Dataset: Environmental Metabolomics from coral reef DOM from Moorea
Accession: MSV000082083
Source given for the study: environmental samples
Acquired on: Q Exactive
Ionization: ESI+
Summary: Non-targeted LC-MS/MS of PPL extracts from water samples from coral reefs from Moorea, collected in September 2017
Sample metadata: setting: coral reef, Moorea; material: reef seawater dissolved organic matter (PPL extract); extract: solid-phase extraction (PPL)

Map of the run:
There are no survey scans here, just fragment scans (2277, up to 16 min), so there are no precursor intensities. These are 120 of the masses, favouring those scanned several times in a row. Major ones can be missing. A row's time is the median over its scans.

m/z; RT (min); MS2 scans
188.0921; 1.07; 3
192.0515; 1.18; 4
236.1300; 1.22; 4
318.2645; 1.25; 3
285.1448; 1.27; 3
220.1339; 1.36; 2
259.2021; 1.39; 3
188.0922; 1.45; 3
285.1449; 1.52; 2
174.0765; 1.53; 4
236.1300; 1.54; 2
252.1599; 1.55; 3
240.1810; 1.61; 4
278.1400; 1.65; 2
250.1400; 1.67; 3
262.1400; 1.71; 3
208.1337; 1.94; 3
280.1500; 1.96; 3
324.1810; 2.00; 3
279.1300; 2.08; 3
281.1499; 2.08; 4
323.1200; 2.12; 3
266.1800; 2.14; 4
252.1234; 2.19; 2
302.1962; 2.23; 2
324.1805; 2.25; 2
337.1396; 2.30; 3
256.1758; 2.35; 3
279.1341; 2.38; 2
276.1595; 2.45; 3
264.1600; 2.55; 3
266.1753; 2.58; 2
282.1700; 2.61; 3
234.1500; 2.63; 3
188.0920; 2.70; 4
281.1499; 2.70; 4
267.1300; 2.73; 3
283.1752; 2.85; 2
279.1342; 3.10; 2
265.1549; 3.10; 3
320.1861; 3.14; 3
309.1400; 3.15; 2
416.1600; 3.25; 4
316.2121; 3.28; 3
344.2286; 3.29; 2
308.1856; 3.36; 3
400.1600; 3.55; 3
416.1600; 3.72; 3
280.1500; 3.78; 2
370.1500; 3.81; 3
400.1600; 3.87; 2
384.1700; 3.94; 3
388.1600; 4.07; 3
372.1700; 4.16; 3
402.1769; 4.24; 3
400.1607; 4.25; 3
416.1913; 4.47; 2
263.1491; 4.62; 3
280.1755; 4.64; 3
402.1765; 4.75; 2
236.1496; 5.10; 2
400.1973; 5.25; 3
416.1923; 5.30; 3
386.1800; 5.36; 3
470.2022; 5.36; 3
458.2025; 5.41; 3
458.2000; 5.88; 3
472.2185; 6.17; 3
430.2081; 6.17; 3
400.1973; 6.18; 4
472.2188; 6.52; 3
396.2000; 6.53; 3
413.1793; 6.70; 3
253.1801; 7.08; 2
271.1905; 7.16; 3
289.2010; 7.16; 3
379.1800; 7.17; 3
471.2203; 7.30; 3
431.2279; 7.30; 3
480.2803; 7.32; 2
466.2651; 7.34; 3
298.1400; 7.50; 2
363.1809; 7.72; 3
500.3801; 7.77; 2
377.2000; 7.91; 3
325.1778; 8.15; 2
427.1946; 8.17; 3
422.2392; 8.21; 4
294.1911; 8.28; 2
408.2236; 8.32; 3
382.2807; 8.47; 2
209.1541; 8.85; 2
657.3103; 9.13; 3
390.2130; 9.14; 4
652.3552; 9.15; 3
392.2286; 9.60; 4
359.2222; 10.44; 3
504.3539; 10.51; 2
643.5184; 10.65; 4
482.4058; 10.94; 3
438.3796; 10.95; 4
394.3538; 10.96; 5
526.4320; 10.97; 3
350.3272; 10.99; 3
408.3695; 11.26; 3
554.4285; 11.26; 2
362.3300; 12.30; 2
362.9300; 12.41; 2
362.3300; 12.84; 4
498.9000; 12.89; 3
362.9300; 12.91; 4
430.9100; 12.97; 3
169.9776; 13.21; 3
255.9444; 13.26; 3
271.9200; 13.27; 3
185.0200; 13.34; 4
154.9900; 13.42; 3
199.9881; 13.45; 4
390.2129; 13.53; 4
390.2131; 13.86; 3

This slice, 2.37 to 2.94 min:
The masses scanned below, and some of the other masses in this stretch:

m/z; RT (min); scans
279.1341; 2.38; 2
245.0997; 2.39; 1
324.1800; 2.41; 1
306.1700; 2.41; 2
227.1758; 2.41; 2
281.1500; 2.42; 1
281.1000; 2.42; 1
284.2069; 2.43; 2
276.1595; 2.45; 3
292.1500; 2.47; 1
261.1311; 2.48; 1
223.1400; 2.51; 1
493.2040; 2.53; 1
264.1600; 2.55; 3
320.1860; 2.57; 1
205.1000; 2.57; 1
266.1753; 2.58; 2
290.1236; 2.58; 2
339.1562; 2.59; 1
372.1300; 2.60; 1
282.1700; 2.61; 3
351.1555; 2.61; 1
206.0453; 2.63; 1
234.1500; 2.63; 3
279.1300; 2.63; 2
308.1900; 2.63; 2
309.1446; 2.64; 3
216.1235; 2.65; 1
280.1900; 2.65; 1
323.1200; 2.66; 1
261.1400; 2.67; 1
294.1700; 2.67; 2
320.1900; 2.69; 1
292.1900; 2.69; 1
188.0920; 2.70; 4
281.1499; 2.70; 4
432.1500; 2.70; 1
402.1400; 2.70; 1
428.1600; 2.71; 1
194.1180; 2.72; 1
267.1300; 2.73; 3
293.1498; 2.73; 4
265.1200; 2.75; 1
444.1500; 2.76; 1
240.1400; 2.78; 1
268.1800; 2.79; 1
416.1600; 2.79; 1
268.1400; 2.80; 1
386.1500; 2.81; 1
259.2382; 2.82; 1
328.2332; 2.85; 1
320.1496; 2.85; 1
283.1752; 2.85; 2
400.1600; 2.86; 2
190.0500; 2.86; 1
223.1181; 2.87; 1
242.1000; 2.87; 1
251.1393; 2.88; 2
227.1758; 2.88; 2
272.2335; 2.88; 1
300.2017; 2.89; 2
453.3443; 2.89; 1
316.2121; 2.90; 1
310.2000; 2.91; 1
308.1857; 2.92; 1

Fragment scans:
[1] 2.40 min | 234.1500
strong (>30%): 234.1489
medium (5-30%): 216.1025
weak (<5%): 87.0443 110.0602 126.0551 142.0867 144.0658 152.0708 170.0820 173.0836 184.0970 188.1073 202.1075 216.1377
Ion formula probably C14H20NO2+. Confidence 0.55.
Peak assignments:
- 234.1489: C14H20NO2+ precursor
- 216.1377: C14H18NO+
- 188.1073: C12H14NO+
- 173.0836: C11H11NO+•
- 152.0708: C8H10NO2+
- 142.0867: C7H12NO2+
- 126.0551: C6H8NO2+
- 110.0602: C6H8NO+
- 87.0443: C4H7O2+

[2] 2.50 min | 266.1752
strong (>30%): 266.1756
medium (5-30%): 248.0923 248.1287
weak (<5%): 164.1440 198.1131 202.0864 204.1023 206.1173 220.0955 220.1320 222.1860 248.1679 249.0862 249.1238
Composition C15H24NO3+; not identified further.

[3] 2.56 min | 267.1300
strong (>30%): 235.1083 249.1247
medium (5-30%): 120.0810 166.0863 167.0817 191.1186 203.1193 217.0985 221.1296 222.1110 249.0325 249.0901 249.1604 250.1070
Unassigned.

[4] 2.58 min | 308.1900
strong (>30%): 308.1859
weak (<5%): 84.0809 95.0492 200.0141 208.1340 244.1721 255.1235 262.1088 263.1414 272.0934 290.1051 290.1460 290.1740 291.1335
Fragments with one fitting formula: 95.0492 C6H7O+, 84.0809 C5H10N+. Commonly read as 84.0809 (lysine or pipecolate immonium), though other structures fit.

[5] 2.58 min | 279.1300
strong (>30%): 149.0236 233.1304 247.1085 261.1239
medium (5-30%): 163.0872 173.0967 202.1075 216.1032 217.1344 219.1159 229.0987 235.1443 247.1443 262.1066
Unassigned.

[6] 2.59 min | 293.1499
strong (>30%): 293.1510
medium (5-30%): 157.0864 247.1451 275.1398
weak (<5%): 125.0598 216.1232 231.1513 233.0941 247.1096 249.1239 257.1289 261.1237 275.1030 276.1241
Composition C15H21N2O4+; not identified further. Possibly formed in the source. Confidence 1.00.
Peak assignments:
- 293.1510: C15H21N2O4+ precursor
- 276.1241: C15H18NO4+
- 275.1398: C15H19N2O3+
- 261.1237: C14H17N2O3+
- 257.1289: C15H17N2O2+
- 249.1239: C13H17N2O3+
- 247.1451: C14H19N2O2+
- 216.1232: C10H18NO4+
- 157.0864: C8H13O3+
- 125.0598: C7H9O2+

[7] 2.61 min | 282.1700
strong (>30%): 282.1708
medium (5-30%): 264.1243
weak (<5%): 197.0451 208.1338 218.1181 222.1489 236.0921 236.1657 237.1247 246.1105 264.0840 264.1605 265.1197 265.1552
Composition C15H24NO4+; not identified further. A better scan would help confirm this. Confidence 0.93.
Peak assignments:
- 282.1708: C15H24NO4+ precursor
- 264.1605: C15H22NO3+
- 236.1657: C14H22NO2+
- 222.1489: C13H20NO2+
- 218.1181: C13H16NO2+
- 208.1338: C12H18NO2+

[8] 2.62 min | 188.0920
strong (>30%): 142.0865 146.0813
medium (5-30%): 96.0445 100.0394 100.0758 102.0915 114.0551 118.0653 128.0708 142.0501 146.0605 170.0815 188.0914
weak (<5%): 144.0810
C8H14NO4+; most likely C8H13NO4 as [M+H]+. No structure assigned. Confidence 0.94.
Peak assignments:
- 188.0914: C8H14NO4+ precursor
- 170.0815: C8H12NO3+
- 146.0813: C6H12NO3+
- 142.0865: C7H12NO2+
- 142.0501: C6H8NO3+
- 128.0708: C6H10NO2+
- 114.0551: C5H8NO2+
- 102.0915: C5H12NO+
- 100.0758: C5H10NO+
- 100.0394: C4H6NO2+
- 96.0445: C5H6NO+

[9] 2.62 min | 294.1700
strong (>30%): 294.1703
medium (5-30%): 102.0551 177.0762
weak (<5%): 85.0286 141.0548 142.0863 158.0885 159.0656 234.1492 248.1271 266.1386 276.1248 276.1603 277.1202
Composition C16H24NO4+; not identified further. A better scan would help confirm this. Confidence 0.97.
Peak assignments:
- 294.1703: C16H24NO4+ precursor
- 276.1603: C16H22NO3+
- 266.1386: C14H20NO4+
- 234.1492: C14H20NO2+
- 159.0656: C7H11O4+
- 142.0863: C7H12NO2+
- 141.0548: C7H9O3+
- 102.0551: C4H8NO2+
- 85.0286: C4H5O2+

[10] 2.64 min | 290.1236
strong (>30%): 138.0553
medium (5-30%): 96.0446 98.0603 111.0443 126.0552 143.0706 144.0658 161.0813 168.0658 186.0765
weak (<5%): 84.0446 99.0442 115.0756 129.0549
Composition C12H20NO7+; not identified further. Confidence 1.00.
Peak assignments:
- 186.0765: C8H12NO4+
- 168.0658: C8H10NO3+
- 161.0813: C7H13O4+
- 144.0658: C6H10NO3+
- 143.0706: C7H11O3+
- 138.0553: C7H8NO2+
- 129.0549: C6H9O3+
- 126.0552: C6H8NO2+
- 115.0756: C6H11O2+
- 111.0443: C6H7O2+
- 98.0603: C5H8NO+
- 96.0446: C5H6NO+

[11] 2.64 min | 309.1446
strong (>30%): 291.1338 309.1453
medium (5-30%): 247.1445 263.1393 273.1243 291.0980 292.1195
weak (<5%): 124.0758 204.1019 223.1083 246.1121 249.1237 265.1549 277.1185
Composition C15H21N2O5+; not identified further. Confidence 0.99.
Peak assignments:
- 309.1453: C15H21N2O5+ precursor
- 292.1195: C15H18NO5+
- 291.1338: C15H19N2O4+
- 277.1185: C14H17N2O4+
- 273.1243: C15H17N2O3+
- 265.1549: C14H21N2O3+
- 263.1393: C14H19N2O3+
- 249.1237: C13H17N2O3+
- 247.1445: C14H19N2O2+
- 246.1121: C14H16NO3+
- 223.1083: C11H15N2O3+
- 204.1019: C12H14NO2+
- 124.0758: C7H10NO+

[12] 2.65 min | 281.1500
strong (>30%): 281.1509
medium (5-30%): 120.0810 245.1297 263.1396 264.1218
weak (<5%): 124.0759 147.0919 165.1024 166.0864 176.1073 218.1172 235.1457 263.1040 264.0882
Ion formula probably C14H21N2O4+. Confidence 0.79.
Peak assignments:
- 281.1509: C14H21N2O4+ precursor
- 263.1396: C14H19N2O3+
- 245.1297: C14H17N2O2+
- 218.1172: C13H16NO2+
- 176.1073: C11H14NO+
- 166.0864: C9H12NO2+
- 165.1024: C9H13N2O+
- 147.0919: C9H11N2+
- 124.0759: C7H10NO+
- 120.0810: C8H10N+

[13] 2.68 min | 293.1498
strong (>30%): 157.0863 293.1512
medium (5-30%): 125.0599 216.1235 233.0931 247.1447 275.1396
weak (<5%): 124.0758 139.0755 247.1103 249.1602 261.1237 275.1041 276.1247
C15H21N2O4+; most likely C15H20N2O4 as [M+H]+. No structure assigned. Confidence 0.70.
Peak assignments:
- 293.1512: C15H21N2O4+ precursor
- 275.1396: C15H19N2O3+
- 261.1237: C14H17N2O3+
- 249.1602: C14H21N2O2+
- 247.1447: C14H19N2O2+
- 233.0931: C12H13N2O3+
- 216.1235: C10H18NO4+
- 157.0863: C8H13O3+
- 139.0755: C8H11O2+
- 125.0599: C7H9O2+
- 124.0758: C7H10NO+

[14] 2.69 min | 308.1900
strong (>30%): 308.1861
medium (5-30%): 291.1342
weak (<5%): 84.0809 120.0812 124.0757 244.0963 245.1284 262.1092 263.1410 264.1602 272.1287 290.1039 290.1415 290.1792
Losses from the precursor: H2O to 290.1792. Fragments with one fitting formula: 120.0812 C8H10N+, 84.0809 C5H10N+.

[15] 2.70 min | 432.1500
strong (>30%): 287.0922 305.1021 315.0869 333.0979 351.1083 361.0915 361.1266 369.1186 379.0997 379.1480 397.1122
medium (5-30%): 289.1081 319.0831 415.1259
Composition C18H26NO11+; not identified further. Confidence 0.95.
Peak assignments:
- 415.1259: C18H23O11+
- 397.1122: C18H21O10+
- 379.1480: C15H25NO10+•
- 369.1186: C17H21O9+
- 361.0915: C18H17O8+
- 351.1083: C17H19O8+
- 333.0979: C17H17O7+
- 319.0831: C16H15O7+
- 315.0869: C17H15O6+
- 305.1021: C16H17O6+
- 289.1081: C16H17O5+
- 287.0922: C16H15O5+

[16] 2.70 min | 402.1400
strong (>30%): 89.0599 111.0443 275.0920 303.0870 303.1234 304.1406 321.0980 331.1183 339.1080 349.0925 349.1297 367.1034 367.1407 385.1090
Composition C17H24NO10+; not identified further. Confidence 0.99.
Peak assignments:
- 367.1034: C17H19O9+
- 349.0925: C17H17O8+
- 339.1080: C16H19O8+
- 321.0980: C16H17O7+
- 304.1406: C13H22NO7+
- 303.0870: C16H15O6+
- 275.0920: C15H15O5+
- 111.0443: C6H7O2+
- 89.0599: C4H9O2+

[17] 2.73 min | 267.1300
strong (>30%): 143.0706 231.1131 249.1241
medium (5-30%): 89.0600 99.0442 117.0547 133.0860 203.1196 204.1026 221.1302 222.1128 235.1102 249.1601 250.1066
Fragments with one fitting formula: 143.0706 C7H11O3+, 133.0860 C6H13O3+, 117.0547 C5H9O3+, 99.0442 C5H7O2+, 89.0600 C4H9O2+.

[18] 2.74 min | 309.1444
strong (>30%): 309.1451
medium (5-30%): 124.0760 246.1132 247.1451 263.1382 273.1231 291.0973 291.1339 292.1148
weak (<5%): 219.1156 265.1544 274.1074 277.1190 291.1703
Composition C15H21N2O5+; not identified further. Confidence 0.99.
Peak assignments:
- 309.1451: C15H21N2O5+ precursor
- 291.1339: C15H19N2O4+
- 277.1190: C14H17N2O4+
- 274.1074: C15H16NO4+
- 273.1231: C15H17N2O3+
- 265.1544: C14H21N2O3+
- 247.1451: C14H19N2O2+
- 246.1132: C14H16NO3+
- 124.0760: C7H10NO+

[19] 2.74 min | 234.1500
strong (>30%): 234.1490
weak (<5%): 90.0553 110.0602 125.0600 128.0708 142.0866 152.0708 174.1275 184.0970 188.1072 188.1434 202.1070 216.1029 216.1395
Composition C14H20NO2+; not identified further. Confidence 0.99.
Peak assignments:
- 234.1490: C14H20NO2+ precursor
- 216.1395: C14H18NO+
- 188.1434: C13H18N+
- 188.1072: C12H14NO+
- 174.1275: C12H16N+
- 152.0708: C8H10NO2+
- 142.0866: C7H12NO2+
- 128.0708: C6H10NO2+
- 125.0600: C7H9O2+
- 110.0602: C6H8NO+
- 90.0553: C3H8NO2+

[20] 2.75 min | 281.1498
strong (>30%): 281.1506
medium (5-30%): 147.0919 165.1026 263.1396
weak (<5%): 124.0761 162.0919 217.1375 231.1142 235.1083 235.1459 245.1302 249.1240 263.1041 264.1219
Composition C14H21N2O4+; not identified further. Confidence 0.91.
Peak assignments:
- 281.1506: C14H21N2O4+ precursor
- 263.1396: C14H19N2O3+
- 249.1240: C13H17N2O3+
- 235.1083: C12H15N2O3+
- 231.1142: C13H15N2O2+
- 165.1026: C9H13N2O+
- 162.0919: C10H12NO+
- 147.0919: C9H11N2+
- 124.0761: C7H10NO+

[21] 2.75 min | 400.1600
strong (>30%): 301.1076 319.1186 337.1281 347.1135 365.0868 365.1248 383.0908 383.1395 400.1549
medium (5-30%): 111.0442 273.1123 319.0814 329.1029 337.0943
C18H26NO9+; most likely C18H22O9 as [M+NH4]+. No structure assigned. Confidence 0.96.
Peak assignments:
- 365.1248: C18H21O8+
- 347.1135: C18H19O7+
- 337.1281: C17H21O7+
- 329.1029: C18H17O6+
- 319.1186: C17H19O6+
- 319.0814: C16H15O7+
- 301.1076: C17H17O5+
- 273.1123: C16H17O4+
- 111.0442: C6H7O2+

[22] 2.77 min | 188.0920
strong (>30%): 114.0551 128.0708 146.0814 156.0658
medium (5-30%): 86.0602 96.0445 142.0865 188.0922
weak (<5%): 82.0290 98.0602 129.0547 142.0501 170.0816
C8H14NO4+; most likely C8H13NO4 as [M+H]+. No structure assigned. Confidence 0.89.
Chance of each structure for C8H13NO4 [M+H]+:
- 9% methyl (2S,4R)-1-acetyl-4-hydroxypyrrolidine-2-carboxylate, COC(=O)C1CC(O)CN1C(C)=O
- 6% methyl (Z)-2-acetamido-4-methoxybut-2-enoate, COCC=C(NC(C)=O)C(=O)OC
- 85% none of these
Peak assignments:
- 188.0922: C8H14NO4+ precursor
- 156.0658: C7H10NO3+
- 146.0814: C6H12NO3+
- 142.0865: C7H12NO2+
- 142.0501: C6H8NO3+
- 128.0708: C6H10NO2+
- 114.0551: C5H8NO2+
- 96.0445: C5H6NO+
- 86.0602: C4H8NO+
- 82.0290: C4H4NO+

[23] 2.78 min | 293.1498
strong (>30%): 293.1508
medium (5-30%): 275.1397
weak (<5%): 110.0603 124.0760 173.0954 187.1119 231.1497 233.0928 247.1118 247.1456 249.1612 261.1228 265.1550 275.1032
Composition C15H21N2O4+; not identified further. Confidence 0.99.
Peak assignments:
- 293.1508: C15H21N2O4+ precursor
- 275.1397: C15H19N2O3+
- 265.1550: C14H21N2O3+
- 261.1228: C14H17N2O3+
- 249.1612: C14H21N2O2+
- 233.0928: C12H13N2O3+
- 231.1497: C14H19N2O+
- 187.1119: C13H15O+
- 173.0954: C12H13O+
- 124.0760: C7H10NO+
- 110.0603: C6H8NO+

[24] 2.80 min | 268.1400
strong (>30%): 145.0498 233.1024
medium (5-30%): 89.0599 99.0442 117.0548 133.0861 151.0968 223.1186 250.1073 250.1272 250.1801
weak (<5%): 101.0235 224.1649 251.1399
C10H22NO7+; most likely C10H18O7 as [M+NH4]+. No structure assigned. Confidence 0.98.
Chance of each structure for C10H18O7 [M+NH4]+:
- 14% 4-[2-[2-(2-hydroxyethoxy)ethoxy]ethoxy]-4-oxobutanoic acid, O=C(O)CCC(=O)OCCOCCOCCO (in silico)
- 86% none of these
Peak assignments:
- 233.1024: C10H17O6+
- 223.1186: C9H19O6+
- 151.0968: C6H15O4+
- 145.0498: C6H9O4+
- 133.0861: C6H13O3+
- 117.0548: C5H9O3+
- 99.0442: C5H7O2+
- 89.0599: C4H9O2+

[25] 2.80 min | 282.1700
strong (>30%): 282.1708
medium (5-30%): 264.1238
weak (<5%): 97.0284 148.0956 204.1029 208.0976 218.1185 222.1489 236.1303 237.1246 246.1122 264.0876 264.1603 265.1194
C15H24NO4+; most likely C15H23NO4 as [M+H]+. No structure assigned.

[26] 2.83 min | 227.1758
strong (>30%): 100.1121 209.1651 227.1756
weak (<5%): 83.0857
Composition C12H23N2O2+; not identified further. Confidence 1.00.
Peak assignments:
- 227.1756: C12H23N2O2+ precursor
- 209.1651: C12H21N2O+
- 100.1121: C6H14N+
- 83.0857: C6H11+

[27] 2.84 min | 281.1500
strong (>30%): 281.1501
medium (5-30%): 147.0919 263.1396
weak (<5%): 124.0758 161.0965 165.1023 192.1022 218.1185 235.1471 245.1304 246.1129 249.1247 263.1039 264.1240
Composition C14H21N2O4+; not identified further. Confidence 0.94.
Peak assignments:
- 281.1501: C14H21N2O4+ precursor
- 264.1240: C14H18NO4+
- 263.1396: C14H19N2O3+
- 249.1247: C13H17N2O3+
- 246.1129: C14H16NO3+
- 218.1185: C13H16NO2+
- 192.1022: C11H14NO2+
- 165.1023: C9H13N2O+
- 161.0965: C11H13O+
- 147.0919: C9H11N2+
- 124.0758: C7H10NO+

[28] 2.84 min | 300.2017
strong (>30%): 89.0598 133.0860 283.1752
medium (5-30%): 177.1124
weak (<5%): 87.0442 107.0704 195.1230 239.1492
[M+NH4]+ of C12H26O7: Hexaethylene glycol, OCCOCCOCCOCCOCCOCCO. Confidence 0.95. Class: Organooxygen compounds.
Chance of each structure for C12H26O7 [M+NH4]+:
- 95% Hexaethylene glycol, OCCOCCOCCOCCOCCOCCO
- 5% none of these
Peak assignments:
- 283.1752: C12H27O7+
- 195.1230: C8H19O5+
- 133.0860: C6H13O3+
- 89.0598: C4H9O2+

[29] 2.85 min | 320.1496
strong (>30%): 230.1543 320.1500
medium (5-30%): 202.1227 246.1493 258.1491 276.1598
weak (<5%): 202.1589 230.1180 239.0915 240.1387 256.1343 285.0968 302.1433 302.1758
C17H22NO5+; most likely C17H21NO5 as [M+H]+. No structure assigned. Confidence 0.88.
Peak assignments:
- 320.1500: C17H22NO5+ precursor
- 276.1598: C16H22NO3+
- 258.1491: C16H20NO2+
- 246.1493: C15H20NO2+
- 240.1387: C16H18NO+
- 230.1543: C15H20NO+
- 230.1180: C14H16NO2+
- 202.1589: C14H20N+
- 202.1227: C13H16NO+

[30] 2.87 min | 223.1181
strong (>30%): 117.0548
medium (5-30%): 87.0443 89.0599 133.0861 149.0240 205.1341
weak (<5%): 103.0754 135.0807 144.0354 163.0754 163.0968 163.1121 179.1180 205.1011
C9H19O6+; most likely C9H18O6 as [M+H]+. No structure assigned. Confidence 0.98.
Peak assignments:
- 133.0861: C6H13O3+
- 117.0548: C5H9O3+
- 89.0599: C4H9O2+
- 87.0443: C4H7O2+

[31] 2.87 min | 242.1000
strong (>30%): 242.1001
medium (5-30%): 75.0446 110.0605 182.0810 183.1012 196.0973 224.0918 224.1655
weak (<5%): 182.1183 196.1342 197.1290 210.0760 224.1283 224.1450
Ion formula probably C9H17NNaO5+. A better scan would help confirm this.

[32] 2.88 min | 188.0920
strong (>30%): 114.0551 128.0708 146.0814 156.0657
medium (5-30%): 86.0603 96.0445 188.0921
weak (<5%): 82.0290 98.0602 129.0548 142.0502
C8H14NO4+; most likely C8H13NO4 as [M+H]+. No structure assigned. Confidence 0.89.
Chance of each structure for C8H13NO4 [M+H]+:
- 9% methyl (2S,4R)-1-acetyl-4-hydroxypyrrolidine-2-carboxylate, COC(=O)C1CC(O)CN1C(C)=O
- 6% methyl (Z)-2-acetamido-4-methoxybut-2-enoate, COCC=C(NC(C)=O)C(=O)OC
- 85% none of these
Peak assignments:
- 188.0921: C8H14NO4+ precursor
- 156.0657: C7H10NO3+
- 146.0814: C6H12NO3+
- 128.0708: C6H10NO2+
- 114.0551: C5H8NO2+
- 96.0445: C5H6NO+
- 86.0603: C4H8NO+
- 82.0290: C4H4NO+

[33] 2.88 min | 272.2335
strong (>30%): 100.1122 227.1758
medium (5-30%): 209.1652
Losses from the precursor: C2H7N to 227.1758. Ranked ion formulas (unconfirmed): C14H30N3O2+ 0.81. If right, neutral C14H29N3O2, [M+H]+. Assuming C14H30N3O2+: peaks explained: 227.1758 C12H23N2O2+, 209.1652 C12H21N2O+, 100.1122 C6H14N+.

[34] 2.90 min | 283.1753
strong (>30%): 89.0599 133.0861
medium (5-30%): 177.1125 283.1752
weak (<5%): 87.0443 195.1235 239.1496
Comes out with scan 28, and the two masses fit one molecule, C12H26O7, as [M+NH4]+ there and [M+H]+ here. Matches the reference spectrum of Hexaethylene glycol. Formula C12H26O7, ion [M+H]+, structure OCCOCCOCCOCCOCCOCCO. (Organic oxygen compounds / Organooxygen compounds).
Peak assignments:
- 283.1752: C12H27O7+ precursor
- 239.1496: C10H23O6+
- 195.1235: C8H19O5+
- 177.1125: C8H17O4+
- 133.0861: C6H13O3+
- 89.0599: C4H9O2+
- 87.0443: C4H7O2+

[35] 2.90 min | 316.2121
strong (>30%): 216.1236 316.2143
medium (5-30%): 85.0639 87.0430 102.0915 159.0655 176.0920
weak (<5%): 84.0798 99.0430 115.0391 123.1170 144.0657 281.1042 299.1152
[M+H]+ of C16H29NO5; best candidate, uncertain: COC(=O)CCC(=O)OCCN1C(C)(C)CC(O)CC1(C)C. Confidence 0.65.
Chance of each structure for C16H29NO5 [M+H]+:
- 65% COC(=O)CCC(=O)OCCN1C(C)(C)CC(O)CC1(C)C
- 6% C=C(CC(=O)OC)OOCCN1C(C)(C)CC(O)CC1(C)C
- 3% COC(=O)CCC(=O)OCCN1C(C)(C)CCC(O)C1(C)C
- 26% none of these
Peak assignments:
- 316.2143: C16H30NO5+ precursor
- 216.1236: C10H18NO4+
- 176.0920: C7H14NO4+
- 159.0655: C7H11O4+
- 115.0391: C5H7O3+
- 102.0915: C5H12NO+

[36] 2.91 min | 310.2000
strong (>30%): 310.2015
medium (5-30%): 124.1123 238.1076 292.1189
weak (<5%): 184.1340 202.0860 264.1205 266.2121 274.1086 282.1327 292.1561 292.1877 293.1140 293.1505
Fragments with one fitting formula: 124.1123 C8H14N+.

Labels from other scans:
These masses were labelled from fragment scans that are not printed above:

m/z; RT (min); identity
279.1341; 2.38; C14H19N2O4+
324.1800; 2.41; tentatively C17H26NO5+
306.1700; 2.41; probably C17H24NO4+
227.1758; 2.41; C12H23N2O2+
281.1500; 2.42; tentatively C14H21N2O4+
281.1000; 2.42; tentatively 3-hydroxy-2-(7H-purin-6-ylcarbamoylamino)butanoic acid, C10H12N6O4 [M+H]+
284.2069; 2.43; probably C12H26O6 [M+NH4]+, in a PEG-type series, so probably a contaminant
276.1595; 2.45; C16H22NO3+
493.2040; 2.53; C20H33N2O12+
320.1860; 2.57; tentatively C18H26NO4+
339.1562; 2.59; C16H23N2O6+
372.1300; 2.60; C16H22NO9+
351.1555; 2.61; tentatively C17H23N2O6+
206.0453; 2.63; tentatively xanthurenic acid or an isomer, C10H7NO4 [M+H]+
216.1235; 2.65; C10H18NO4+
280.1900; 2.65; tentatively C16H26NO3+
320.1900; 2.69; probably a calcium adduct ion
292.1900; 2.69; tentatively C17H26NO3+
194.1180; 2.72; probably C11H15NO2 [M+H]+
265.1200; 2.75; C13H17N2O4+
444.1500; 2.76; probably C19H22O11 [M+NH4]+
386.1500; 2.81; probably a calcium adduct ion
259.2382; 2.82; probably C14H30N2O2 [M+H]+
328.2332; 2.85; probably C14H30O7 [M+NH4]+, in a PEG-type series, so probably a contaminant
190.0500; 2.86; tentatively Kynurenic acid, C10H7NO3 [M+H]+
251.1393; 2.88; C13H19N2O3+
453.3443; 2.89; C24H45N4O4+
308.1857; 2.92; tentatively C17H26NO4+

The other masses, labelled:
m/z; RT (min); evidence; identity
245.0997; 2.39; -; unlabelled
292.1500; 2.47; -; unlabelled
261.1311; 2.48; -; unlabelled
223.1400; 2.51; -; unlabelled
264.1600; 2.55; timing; probably [M+H-H2O]+ of the molecule that gives 282.1700 (C15H23NO4)
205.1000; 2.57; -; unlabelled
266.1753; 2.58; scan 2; probably C15H24NO3+
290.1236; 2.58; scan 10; C12H20NO7+
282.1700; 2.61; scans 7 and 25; probably C15H23NO4 [M+H]+
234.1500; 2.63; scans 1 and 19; tentatively C14H20NO2+
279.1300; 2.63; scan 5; unlabelled
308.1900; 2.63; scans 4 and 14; unlabelled
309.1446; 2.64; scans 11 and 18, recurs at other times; C15H21N2O5+ (perhaps background, or a peak's tail)
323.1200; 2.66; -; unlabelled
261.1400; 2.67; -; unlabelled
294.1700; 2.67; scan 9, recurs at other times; probably C16H24NO4+ (perhaps background, or a peak's tail)
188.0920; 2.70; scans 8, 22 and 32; probably C8H13NO4 [M+H]+
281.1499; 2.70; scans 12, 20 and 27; tentatively C14H21N2O4+
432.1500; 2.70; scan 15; C18H26NO11+
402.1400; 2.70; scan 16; C17H24NO10+
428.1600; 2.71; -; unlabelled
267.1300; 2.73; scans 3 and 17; unlabelled
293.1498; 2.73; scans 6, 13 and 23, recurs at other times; probably C15H20N2O4 [M+H]+ (perhaps background, or a peak's tail)
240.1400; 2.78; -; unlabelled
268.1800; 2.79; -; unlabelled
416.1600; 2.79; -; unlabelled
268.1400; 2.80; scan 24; probably C10H18O7 [M+NH4]+
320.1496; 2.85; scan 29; probably C17H21NO5 [M+H]+
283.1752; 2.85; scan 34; putatively Hexaethylene glycol, C12H26O7 [M+H]+, usually a lab contaminant
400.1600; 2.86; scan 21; probably C18H22O9 [M+NH4]+
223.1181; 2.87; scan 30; probably C9H18O6 [M+H]+
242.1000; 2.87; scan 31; tentatively C9H17NNaO5+
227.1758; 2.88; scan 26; C12H23N2O2+
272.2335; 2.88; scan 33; unlabelled
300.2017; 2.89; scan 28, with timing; probably [M+NH4]+ of the molecule that gives 283.1752 (putatively Hexaethylene glycol), usually a lab contaminant
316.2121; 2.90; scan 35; tentatively COC(=O)CCC(=O)OCCN1C(C)(C)CC(O)CC1(C)C, C16H29NO5 [M+H]+, usually a lab contaminant
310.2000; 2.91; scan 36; unlabelled

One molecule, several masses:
- At 2.61 min, 2 masses probably come from one molecule, C15H23NO4: 282.1700 [M+H]+ and 264.1600 [M+H-H2O]+.
- At 2.85 min, 2 masses probably come from one molecule, putatively Hexaethylene glycol (C12H26O7), usually a lab contaminant: 283.1752 [M+H]+ and 300.2017 [M+NH4]+.